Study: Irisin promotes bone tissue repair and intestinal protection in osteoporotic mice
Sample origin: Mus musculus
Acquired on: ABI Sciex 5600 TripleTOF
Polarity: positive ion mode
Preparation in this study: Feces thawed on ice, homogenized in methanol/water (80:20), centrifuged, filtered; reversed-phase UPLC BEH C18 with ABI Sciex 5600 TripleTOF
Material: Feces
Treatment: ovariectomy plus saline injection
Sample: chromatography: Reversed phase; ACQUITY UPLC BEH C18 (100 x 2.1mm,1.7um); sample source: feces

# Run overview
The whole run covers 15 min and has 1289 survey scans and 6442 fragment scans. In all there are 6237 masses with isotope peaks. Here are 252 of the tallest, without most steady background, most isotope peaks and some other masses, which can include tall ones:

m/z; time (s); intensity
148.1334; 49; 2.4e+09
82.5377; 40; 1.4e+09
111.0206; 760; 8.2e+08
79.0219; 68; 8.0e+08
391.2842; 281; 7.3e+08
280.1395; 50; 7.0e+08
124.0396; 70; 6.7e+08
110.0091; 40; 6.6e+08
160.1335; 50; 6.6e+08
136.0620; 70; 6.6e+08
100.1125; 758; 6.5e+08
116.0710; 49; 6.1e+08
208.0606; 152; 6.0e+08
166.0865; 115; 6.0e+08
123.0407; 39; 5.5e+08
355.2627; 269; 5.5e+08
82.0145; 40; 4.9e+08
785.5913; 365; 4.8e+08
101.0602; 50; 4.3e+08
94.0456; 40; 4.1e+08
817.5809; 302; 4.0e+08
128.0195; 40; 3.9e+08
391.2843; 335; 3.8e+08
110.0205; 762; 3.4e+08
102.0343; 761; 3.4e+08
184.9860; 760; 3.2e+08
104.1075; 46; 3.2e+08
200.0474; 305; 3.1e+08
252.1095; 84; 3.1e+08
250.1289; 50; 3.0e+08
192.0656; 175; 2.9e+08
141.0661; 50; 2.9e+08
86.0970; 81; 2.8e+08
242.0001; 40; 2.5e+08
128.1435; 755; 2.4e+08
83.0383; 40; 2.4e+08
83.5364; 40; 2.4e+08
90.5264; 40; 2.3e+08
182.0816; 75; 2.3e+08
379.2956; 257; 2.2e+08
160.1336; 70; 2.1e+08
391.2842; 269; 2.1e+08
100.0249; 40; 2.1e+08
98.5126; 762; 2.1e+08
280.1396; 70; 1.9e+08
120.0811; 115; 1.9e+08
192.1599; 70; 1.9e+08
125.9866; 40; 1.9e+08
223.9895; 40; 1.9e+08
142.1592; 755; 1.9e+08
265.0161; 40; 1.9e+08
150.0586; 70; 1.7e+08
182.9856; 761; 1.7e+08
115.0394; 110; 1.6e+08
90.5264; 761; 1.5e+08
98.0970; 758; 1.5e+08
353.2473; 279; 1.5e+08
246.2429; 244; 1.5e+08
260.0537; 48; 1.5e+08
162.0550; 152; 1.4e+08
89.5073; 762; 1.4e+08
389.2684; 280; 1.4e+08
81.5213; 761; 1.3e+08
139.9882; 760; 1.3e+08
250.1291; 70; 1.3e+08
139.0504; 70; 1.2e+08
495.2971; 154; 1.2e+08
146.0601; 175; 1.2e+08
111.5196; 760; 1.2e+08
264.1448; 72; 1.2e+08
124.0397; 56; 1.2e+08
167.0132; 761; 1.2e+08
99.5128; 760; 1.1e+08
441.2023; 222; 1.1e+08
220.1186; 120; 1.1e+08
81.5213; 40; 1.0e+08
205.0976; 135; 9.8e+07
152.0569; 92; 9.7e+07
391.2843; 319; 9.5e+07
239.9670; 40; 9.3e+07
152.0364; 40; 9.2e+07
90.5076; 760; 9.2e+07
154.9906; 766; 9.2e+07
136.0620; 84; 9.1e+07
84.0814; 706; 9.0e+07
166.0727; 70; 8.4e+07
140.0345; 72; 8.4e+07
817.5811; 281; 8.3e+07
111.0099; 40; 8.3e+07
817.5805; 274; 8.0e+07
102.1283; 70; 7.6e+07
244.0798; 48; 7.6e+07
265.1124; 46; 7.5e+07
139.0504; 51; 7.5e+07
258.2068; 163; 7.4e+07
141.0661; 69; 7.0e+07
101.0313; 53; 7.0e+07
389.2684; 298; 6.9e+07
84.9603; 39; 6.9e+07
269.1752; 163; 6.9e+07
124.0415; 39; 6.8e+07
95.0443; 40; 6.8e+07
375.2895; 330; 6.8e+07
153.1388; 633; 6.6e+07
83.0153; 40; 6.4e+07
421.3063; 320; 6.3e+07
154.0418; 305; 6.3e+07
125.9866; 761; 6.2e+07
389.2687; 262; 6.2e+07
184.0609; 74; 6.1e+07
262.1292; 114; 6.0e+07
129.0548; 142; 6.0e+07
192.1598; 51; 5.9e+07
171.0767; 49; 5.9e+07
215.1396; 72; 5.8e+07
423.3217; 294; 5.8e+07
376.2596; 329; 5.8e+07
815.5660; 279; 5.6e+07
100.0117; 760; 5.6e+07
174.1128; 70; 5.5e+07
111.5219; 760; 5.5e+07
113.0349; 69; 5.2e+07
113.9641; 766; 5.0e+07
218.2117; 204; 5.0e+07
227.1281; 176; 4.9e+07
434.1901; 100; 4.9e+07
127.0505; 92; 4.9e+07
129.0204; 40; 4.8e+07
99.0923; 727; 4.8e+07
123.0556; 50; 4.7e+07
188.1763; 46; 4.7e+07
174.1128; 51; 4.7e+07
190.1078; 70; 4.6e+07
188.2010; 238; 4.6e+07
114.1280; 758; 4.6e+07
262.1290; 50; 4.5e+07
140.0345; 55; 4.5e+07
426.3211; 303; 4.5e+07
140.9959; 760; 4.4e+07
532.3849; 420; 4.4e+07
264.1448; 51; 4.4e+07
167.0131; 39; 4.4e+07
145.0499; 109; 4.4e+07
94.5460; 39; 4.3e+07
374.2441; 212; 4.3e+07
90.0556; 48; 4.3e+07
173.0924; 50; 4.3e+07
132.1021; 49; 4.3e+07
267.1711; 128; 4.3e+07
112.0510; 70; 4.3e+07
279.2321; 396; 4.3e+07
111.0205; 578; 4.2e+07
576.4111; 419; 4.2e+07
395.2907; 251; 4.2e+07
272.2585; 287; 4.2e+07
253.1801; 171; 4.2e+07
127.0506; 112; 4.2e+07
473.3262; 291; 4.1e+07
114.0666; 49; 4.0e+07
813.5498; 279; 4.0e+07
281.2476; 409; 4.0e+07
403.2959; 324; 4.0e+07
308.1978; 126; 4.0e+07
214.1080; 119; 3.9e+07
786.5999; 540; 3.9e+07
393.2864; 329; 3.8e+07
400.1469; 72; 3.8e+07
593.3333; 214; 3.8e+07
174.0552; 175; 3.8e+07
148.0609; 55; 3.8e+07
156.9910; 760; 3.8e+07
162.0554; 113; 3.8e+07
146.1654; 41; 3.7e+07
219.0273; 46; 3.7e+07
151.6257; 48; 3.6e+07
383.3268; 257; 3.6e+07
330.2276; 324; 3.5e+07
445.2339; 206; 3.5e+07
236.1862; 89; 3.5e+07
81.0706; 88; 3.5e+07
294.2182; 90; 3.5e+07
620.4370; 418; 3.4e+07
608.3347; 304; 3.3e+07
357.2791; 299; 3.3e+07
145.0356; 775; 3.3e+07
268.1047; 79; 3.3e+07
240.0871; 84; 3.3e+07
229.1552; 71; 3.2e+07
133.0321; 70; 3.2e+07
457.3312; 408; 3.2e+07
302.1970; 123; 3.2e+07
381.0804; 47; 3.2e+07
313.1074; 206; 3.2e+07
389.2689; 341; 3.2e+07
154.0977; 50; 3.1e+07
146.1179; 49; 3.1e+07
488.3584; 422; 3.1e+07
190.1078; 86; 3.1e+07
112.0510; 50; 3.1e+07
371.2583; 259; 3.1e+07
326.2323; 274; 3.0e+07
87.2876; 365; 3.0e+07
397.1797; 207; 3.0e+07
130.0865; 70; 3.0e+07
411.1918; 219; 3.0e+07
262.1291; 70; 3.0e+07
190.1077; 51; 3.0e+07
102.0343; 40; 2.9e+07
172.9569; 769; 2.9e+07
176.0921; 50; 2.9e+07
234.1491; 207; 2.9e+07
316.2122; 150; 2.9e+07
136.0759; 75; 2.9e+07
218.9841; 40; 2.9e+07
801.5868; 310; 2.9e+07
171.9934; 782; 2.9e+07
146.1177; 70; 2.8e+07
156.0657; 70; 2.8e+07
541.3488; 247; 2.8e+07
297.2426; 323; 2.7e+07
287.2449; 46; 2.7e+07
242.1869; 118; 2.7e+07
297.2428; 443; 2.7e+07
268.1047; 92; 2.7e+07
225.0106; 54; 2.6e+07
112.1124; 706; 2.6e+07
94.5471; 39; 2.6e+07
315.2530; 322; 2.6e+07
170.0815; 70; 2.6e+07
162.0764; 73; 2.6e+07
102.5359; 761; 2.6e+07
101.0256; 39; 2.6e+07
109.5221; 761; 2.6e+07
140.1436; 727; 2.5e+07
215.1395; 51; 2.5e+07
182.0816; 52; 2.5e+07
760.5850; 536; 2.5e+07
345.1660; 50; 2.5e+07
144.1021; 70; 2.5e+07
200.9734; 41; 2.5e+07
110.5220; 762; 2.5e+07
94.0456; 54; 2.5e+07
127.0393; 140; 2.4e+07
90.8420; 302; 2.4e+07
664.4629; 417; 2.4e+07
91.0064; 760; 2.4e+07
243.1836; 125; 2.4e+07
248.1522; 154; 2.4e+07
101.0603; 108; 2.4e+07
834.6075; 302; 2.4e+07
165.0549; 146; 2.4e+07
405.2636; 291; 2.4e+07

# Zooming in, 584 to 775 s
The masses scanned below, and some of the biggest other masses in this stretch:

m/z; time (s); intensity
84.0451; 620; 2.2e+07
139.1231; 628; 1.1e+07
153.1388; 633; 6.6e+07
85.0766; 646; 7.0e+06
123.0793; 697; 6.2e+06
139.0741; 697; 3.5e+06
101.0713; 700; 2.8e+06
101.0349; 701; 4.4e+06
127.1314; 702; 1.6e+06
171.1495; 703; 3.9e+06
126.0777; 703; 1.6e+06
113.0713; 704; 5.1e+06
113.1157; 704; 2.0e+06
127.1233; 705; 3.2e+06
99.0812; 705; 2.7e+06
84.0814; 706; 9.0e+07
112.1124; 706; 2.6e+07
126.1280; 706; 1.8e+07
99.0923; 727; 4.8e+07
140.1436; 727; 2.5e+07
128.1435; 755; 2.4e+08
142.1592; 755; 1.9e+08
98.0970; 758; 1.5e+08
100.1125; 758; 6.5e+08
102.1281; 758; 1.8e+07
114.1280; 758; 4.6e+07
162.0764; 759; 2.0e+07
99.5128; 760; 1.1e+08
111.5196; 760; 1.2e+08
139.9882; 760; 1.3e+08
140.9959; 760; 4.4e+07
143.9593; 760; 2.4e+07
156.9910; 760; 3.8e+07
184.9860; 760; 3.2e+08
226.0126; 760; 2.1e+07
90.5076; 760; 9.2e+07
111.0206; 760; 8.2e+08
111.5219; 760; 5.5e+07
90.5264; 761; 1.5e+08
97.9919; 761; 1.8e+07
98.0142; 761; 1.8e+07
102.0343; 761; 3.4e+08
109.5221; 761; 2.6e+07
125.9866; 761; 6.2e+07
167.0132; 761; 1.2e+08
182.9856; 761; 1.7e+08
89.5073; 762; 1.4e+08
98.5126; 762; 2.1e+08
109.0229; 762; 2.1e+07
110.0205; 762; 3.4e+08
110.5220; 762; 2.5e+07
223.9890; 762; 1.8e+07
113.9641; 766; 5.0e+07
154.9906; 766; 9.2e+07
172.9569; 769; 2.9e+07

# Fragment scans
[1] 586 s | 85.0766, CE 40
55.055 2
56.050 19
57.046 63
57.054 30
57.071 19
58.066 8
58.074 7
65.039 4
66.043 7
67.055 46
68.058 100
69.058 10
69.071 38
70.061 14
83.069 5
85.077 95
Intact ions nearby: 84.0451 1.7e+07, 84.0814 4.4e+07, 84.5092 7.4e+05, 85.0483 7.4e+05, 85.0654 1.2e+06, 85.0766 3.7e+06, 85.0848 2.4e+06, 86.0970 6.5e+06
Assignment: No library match. No formula scored well. Losses from the precursor: C2H4 to 57.046. By mass alone: 58.066 C3H8N+, 57.071 C4H9+, 57.046 C2H5N2+, 56.050 C3H6N+. The spectrum may be mixed.

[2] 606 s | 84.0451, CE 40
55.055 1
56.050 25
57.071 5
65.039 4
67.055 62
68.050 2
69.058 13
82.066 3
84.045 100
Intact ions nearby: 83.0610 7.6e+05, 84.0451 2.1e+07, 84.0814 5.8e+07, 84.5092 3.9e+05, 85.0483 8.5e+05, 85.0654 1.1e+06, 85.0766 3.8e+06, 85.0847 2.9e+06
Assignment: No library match. No formula scored well. Losses from the precursor: CO to 56.050. By mass alone: 56.050 C3H6N+. The spectrum may be mixed.

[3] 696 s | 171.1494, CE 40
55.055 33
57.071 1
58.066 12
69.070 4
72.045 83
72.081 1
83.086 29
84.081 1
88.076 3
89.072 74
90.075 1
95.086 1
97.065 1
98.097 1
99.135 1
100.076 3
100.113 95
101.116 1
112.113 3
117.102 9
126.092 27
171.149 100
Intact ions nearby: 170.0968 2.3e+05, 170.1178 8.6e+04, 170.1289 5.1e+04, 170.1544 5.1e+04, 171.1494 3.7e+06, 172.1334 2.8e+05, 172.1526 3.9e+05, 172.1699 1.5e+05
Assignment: Likely formula C9H18N2O ([M+H]+, ion C9H19N2O+). Estimated probability 0.90.
Peak formulas, by exact mass: m/z 55.055 C4H7+; m/z 58.066 C3H8N+; m/z 72.045 C3H6NO+ loss of C6H13N; m/z 83.086 C6H11+ loss of C3H8N2O; m/z 89.072 C3H9N2O+ loss of C6H10; m/z 100.113 C6H14N+ loss of C3H5NO; m/z 117.102 C5H13N2O+ loss of C4H6; m/z 126.092 C7H12NO+ loss of C2H7N; m/z 171.149 C9H19N2O+ (precursor)

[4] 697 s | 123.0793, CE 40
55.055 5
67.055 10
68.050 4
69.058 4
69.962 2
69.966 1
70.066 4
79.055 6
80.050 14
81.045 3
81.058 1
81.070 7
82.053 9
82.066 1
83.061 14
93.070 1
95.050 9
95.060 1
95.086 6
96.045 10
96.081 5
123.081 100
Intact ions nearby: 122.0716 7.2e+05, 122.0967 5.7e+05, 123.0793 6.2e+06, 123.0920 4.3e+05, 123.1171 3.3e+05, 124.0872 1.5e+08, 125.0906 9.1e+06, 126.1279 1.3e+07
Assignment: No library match. No formula scored well. By mass alone: 95.086 C7H11+, 95.060 C5H7N2+, 95.050 C6H7O+, 93.070 C7H9+, 83.061 C4H7N2+, 82.066 C5H8N+, 81.070 C6H9+, 81.045 C4H5N2+, 80.050 C5H6N+, 79.055 C6H7+, 68.050 C4H6N+, 67.055 C5H7+, 55.055 C4H7+.

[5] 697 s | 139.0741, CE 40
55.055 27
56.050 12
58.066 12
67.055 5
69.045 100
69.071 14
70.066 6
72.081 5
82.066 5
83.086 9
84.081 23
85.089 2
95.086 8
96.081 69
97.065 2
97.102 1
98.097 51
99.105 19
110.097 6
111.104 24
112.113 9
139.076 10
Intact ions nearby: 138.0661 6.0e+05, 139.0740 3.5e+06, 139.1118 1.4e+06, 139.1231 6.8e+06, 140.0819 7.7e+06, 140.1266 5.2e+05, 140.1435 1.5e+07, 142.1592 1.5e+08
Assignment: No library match. No formula scored well. By mass alone: 95.086 C7H11+, 83.086 C6H11+, 72.081 C4H10N+, 70.066 C4H8N+, 69.071 C5H9+, 69.045 C3H5N2+, 67.055 C5H7+, 58.066 C3H8N+, 55.055 C4H7+. The spectrum may be mixed.

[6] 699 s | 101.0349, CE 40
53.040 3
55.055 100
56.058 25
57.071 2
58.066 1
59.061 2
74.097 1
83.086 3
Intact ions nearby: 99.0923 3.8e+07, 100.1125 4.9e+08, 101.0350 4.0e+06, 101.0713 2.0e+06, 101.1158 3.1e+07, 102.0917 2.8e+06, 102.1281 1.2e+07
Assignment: Tentative composition C3H5N2O2+. The spectrum may be mixed.

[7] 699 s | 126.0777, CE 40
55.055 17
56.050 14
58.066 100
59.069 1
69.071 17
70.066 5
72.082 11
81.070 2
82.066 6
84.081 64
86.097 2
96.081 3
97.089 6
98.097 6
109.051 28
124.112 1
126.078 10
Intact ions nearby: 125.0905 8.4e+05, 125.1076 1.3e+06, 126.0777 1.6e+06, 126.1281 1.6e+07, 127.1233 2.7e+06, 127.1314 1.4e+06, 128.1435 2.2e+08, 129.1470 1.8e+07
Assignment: Likely formula C4H7N5 ([M+H]+, ion C4H8N5+). Estimated probability 0.82. The spectrum may be mixed.
Peak formulas, by exact mass: m/z 109.051 C4H5N4+ loss of NH3; m/z 126.078 C4H8N5+ (precursor)
Structure candidates for C4H7N5 [M+H]+, most likely first: 2-(1H-imidazol-5-yl)guanidine, NC(N)=Nc1cnc[nH]1 16%; 2,4,6-Triaminopyrimidine, Nc1cc(N)nc(N)n1 10%; 4-amino-1H-imidazole-5-carboximidamide, N=C(N)c1[nH]cnc1N 4%; none of these 70%

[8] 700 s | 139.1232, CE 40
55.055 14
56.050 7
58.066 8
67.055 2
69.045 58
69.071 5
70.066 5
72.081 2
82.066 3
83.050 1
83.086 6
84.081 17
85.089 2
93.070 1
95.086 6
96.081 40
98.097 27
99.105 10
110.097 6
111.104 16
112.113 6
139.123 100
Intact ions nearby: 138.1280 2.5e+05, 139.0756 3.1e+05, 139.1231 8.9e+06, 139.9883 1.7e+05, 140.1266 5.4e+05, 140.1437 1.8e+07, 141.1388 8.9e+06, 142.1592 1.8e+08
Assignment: Composition C8H15N2+; not identified further. Estimated probability 0.99.
Peak formulas, by exact mass: m/z 55.055 C4H7+ loss of C4H8N2; m/z 56.050 C3H6N+ loss of C5H9N; m/z 58.066 C3H8N+ loss of C5H7N; m/z 67.055 C5H7+ loss of C3H8N2; m/z 69.045 C3H5N2+ loss of C5H10; m/z 69.071 C5H9+ loss of C3H6N2; m/z 70.066 C4H8N+ loss of C4H7N; m/z 82.066 C5H8N+ loss of C3H7N; m/z 83.086 C6H11+ loss of C2H4N2; m/z 84.081 C5H10N+ loss of C3H5N; m/z 95.086 C7H11+ loss of CH4N2; m/z 96.081 C6H10N+ loss of C2H5N; m/z 98.097 C6H12N+ loss of C2H3N; m/z 110.097 C7H12N+ loss of CH3N; m/z 112.113 C7H14N+ loss of HCN; m/z 139.123 C8H15N2+ (precursor)

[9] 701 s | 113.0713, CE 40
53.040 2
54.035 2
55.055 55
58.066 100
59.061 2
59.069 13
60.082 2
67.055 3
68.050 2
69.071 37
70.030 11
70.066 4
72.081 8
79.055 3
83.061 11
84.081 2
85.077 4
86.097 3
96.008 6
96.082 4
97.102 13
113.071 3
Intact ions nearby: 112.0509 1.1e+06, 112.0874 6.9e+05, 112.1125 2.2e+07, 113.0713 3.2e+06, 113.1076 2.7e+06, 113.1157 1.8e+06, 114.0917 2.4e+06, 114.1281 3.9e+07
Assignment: Tentative composition C5H9N2O+. The call may need more than this one scan. Estimated probability 0.67. The spectrum may be mixed.
Peak formulas, by exact mass: m/z 55.055 C4H7+ loss of CH2N2O; m/z 58.066 C3H8N+ loss of C2HNO; m/z 70.030 C3H4NO+ loss of C2H5N; m/z 70.066 C4H8N+ loss of HNCO; m/z 83.061 C4H7N2+ loss of CH2O; m/z 85.077 C4H9N2+ loss of CO; m/z 113.071 C5H9N2O+ (precursor)

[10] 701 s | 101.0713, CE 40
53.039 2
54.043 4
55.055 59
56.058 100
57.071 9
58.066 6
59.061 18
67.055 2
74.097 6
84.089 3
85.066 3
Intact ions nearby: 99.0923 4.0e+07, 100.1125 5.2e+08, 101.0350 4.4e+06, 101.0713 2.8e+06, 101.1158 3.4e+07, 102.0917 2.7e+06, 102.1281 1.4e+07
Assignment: Likely formula C4H8N2O ([M+H]+, ion C4H9N2O+). The spectrum may be mixed.

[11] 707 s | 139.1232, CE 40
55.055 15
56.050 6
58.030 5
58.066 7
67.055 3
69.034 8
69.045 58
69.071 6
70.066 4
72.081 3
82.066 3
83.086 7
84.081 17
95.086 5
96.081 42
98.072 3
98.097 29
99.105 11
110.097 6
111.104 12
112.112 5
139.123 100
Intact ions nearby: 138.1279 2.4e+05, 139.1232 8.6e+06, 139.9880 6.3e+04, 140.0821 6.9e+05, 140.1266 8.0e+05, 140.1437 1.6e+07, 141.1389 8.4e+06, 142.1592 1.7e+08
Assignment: Composition C8H15N2+; not identified further. Estimated probability 0.99.
Peak formulas, by exact mass: m/z 55.055 C4H7+ loss of C4H8N2; m/z 56.050 C3H6N+ loss of C5H9N; m/z 58.066 C3H8N+ loss of C5H7N; m/z 67.055 C5H7+ loss of C3H8N2; m/z 69.045 C3H5N2+ loss of C5H10; m/z 69.071 C5H9+ loss of C3H6N2; m/z 70.066 C4H8N+ loss of C4H7N; m/z 72.081 C4H10N+ loss of C4H5N; m/z 82.066 C5H8N+ loss of C3H7N; m/z 83.086 C6H11+ loss of C2H4N2; m/z 84.081 C5H10N+ loss of C3H5N; m/z 95.086 C7H11+ loss of CH4N2; m/z 96.081 C6H10N+ loss of C2H5N; m/z 98.097 C6H12N+ loss of C2H3N; m/z 110.097 C7H12N+ loss of CH3N; m/z 112.112 C7H14N+ loss of HCN; m/z 139.123 C8H15N2+ (precursor)

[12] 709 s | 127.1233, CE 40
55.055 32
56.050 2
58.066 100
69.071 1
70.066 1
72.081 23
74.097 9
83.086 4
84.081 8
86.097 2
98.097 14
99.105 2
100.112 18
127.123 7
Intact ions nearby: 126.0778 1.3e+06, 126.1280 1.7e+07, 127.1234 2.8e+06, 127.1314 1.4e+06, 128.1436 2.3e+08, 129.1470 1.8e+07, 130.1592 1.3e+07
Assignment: Composition C7H15N2+; not identified further. Estimated probability 0.99.
Peak formulas, by exact mass: m/z 55.055 C4H7+ loss of C3H8N2; m/z 58.066 C3H8N+ loss of C4H7N; m/z 72.081 C4H10N+ loss of C3H5N; m/z 74.097 C4H12N+ loss of C3H3N; m/z 83.086 C6H11+ loss of CH4N2; m/z 84.081 C5H10N+ loss of C2H5N; m/z 98.097 C6H12N+ loss of CH3N; m/z 100.112 C6H14N+ loss of HCN; m/z 127.123 C7H15N2+ (precursor)

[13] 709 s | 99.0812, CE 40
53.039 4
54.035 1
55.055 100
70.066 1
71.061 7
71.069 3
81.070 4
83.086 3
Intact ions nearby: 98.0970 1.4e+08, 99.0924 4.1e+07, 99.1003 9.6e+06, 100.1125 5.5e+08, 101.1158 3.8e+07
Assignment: Likely formula C6H10O ([M+H]+, ion C6H11O+). Estimated probability 0.72. The spectrum may be mixed.
Peak formulas, by exact mass: m/z 55.055 C4H7+ loss of C2H4O
Structure candidates for C6H10O [M+H]+, most likely first: Mesityl oxide, CC(=O)C=C(C)C 41%; 2-Methyl-2-pentenal, CCC=C(C)C=O 5%; 4-Methyl-2-pentenal, CC(C)C=CC=O 3%; none of these 51%

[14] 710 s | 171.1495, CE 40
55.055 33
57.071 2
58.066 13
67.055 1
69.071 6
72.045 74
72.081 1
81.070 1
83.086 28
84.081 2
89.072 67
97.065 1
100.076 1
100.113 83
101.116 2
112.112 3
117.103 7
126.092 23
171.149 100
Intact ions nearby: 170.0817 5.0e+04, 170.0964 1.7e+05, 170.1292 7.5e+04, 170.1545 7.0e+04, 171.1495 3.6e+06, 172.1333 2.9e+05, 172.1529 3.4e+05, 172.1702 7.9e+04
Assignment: Likely formula C9H18N2O ([M+H]+, ion C9H19N2O+). Estimated probability 0.90.
Peak formulas, by exact mass: m/z 55.055 C4H7+; m/z 58.066 C3H8N+; m/z 69.071 C5H9+; m/z 72.045 C3H6NO+ loss of C6H13N; m/z 83.086 C6H11+ loss of C3H8N2O; m/z 89.072 C3H9N2O+ loss of C6H10; m/z 100.113 C6H14N+ loss of C3H5NO; m/z 117.103 C5H13N2O+ loss of C4H6; m/z 126.092 C7H12NO+ loss of C2H7N; m/z 171.149 C9H19N2O+ (precursor)

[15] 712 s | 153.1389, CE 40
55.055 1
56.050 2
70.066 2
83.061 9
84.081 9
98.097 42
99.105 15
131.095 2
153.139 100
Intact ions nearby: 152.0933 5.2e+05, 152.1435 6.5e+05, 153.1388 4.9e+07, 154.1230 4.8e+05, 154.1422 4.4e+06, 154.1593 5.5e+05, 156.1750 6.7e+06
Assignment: Composition C9H17N2+; not identified further. Estimated probability 0.99.
Peak formulas, by exact mass: m/z 56.050 C3H6N+ loss of C6H11N; m/z 83.061 C4H7N2+ loss of C5H10; m/z 84.081 C5H10N+ loss of C4H7N; m/z 98.097 C6H12N+ loss of C3H5N; m/z 153.139 C9H17N2+ (precursor)

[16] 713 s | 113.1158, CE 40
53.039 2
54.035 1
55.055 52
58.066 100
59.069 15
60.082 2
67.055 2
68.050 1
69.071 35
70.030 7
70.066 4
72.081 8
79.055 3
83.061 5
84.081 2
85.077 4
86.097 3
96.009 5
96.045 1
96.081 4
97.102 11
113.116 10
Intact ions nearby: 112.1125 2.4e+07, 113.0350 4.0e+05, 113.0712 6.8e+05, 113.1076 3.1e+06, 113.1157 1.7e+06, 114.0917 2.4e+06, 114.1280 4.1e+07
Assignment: Tentative composition C7H14N+. What was isolated is the M+1 isotope of that ion. Estimated probability 0.60. The spectrum may be mixed.

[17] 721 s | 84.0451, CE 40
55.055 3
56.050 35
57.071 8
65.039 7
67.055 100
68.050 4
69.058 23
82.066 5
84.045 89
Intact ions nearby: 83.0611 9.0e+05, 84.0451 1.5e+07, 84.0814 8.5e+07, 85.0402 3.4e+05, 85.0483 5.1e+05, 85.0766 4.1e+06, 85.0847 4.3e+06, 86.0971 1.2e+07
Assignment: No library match. No formula scored well. Losses from the precursor: CO to 56.050. By mass alone: 56.050 C3H6N+. The spectrum may be mixed.

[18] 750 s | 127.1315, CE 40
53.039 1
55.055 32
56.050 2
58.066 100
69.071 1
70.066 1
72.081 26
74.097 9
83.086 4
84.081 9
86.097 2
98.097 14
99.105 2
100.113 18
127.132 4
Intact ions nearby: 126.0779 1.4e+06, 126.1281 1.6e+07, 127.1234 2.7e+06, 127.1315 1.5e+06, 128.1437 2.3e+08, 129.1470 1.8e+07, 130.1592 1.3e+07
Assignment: Tentative composition C8H16N+. What was isolated is the M+1 isotope of that ion. Estimated probability 0.84. The spectrum may be mixed.

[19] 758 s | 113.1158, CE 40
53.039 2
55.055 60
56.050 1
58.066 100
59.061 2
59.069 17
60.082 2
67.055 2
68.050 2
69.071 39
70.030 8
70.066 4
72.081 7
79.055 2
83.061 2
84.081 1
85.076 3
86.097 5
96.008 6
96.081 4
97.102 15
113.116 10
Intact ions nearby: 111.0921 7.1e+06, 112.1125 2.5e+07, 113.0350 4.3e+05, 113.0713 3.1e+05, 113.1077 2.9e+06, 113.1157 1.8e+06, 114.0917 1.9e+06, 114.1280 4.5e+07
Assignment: Tentative composition C7H14N+. What was isolated is the M+1 isotope of that ion. Estimated probability 0.71. The spectrum may be mixed.

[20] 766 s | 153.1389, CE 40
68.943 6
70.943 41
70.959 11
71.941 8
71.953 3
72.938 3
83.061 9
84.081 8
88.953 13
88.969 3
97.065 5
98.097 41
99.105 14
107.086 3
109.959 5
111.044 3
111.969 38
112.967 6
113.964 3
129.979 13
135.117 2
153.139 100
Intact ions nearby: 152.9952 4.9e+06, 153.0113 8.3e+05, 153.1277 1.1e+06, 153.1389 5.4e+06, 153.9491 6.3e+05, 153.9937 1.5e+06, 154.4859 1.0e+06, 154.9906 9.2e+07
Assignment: Composition C9H17N2+; not identified further. A better scan would help confirm this. The spectrum may be mixed.

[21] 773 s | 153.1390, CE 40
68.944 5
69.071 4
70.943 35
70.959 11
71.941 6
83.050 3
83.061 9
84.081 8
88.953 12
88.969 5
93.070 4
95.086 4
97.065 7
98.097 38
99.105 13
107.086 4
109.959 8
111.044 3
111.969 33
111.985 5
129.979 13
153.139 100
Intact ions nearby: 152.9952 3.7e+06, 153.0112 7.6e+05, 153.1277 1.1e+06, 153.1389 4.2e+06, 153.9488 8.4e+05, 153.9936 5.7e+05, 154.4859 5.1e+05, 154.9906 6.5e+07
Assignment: Tentative composition C9H17N2+. The call may need more than this one scan. The spectrum may be mixed.

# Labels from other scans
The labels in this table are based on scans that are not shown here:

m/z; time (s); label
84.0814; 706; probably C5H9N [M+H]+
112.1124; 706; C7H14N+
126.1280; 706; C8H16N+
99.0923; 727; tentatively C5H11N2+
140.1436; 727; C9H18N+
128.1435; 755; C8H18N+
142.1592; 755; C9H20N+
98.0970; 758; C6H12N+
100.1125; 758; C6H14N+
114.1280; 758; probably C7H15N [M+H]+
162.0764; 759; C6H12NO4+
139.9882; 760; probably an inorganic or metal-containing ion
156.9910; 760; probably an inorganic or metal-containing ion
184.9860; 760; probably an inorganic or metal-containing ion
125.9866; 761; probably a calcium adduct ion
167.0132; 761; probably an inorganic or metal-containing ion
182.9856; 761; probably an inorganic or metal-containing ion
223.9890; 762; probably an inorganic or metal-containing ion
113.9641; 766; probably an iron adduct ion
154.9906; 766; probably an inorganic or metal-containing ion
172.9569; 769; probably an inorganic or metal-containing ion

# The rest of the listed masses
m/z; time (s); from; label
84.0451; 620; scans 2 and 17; no label
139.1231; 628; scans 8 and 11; C8H15N2+
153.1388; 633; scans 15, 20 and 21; C9H17N2+
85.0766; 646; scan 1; no label
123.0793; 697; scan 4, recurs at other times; no label (perhaps background, or a peak's tail)
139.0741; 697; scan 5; no label
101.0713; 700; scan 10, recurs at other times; probably C4H8N2O [M+H]+ (the spectrum may be mixed) (perhaps background, or a peak's tail)
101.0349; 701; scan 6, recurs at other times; tentatively C3H5N2O2+ (the spectrum may be mixed) (perhaps background, or a peak's tail)
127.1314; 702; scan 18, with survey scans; probably an isotope peak of 126.1280
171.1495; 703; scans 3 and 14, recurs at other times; probably C9H18N2O [M+H]+ (perhaps background, or a peak's tail)
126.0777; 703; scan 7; probably C4H7N5 [M+H]+ (the spectrum may be mixed)
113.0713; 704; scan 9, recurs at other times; tentatively C5H9N2O+ (the spectrum may be mixed) (perhaps background, or a peak's tail)
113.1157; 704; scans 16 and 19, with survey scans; probably an isotope peak of 112.1124
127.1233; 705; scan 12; C7H15N2+
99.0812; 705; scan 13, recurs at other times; probably C6H10O [M+H]+ (the spectrum may be mixed) (perhaps background, or a peak's tail)
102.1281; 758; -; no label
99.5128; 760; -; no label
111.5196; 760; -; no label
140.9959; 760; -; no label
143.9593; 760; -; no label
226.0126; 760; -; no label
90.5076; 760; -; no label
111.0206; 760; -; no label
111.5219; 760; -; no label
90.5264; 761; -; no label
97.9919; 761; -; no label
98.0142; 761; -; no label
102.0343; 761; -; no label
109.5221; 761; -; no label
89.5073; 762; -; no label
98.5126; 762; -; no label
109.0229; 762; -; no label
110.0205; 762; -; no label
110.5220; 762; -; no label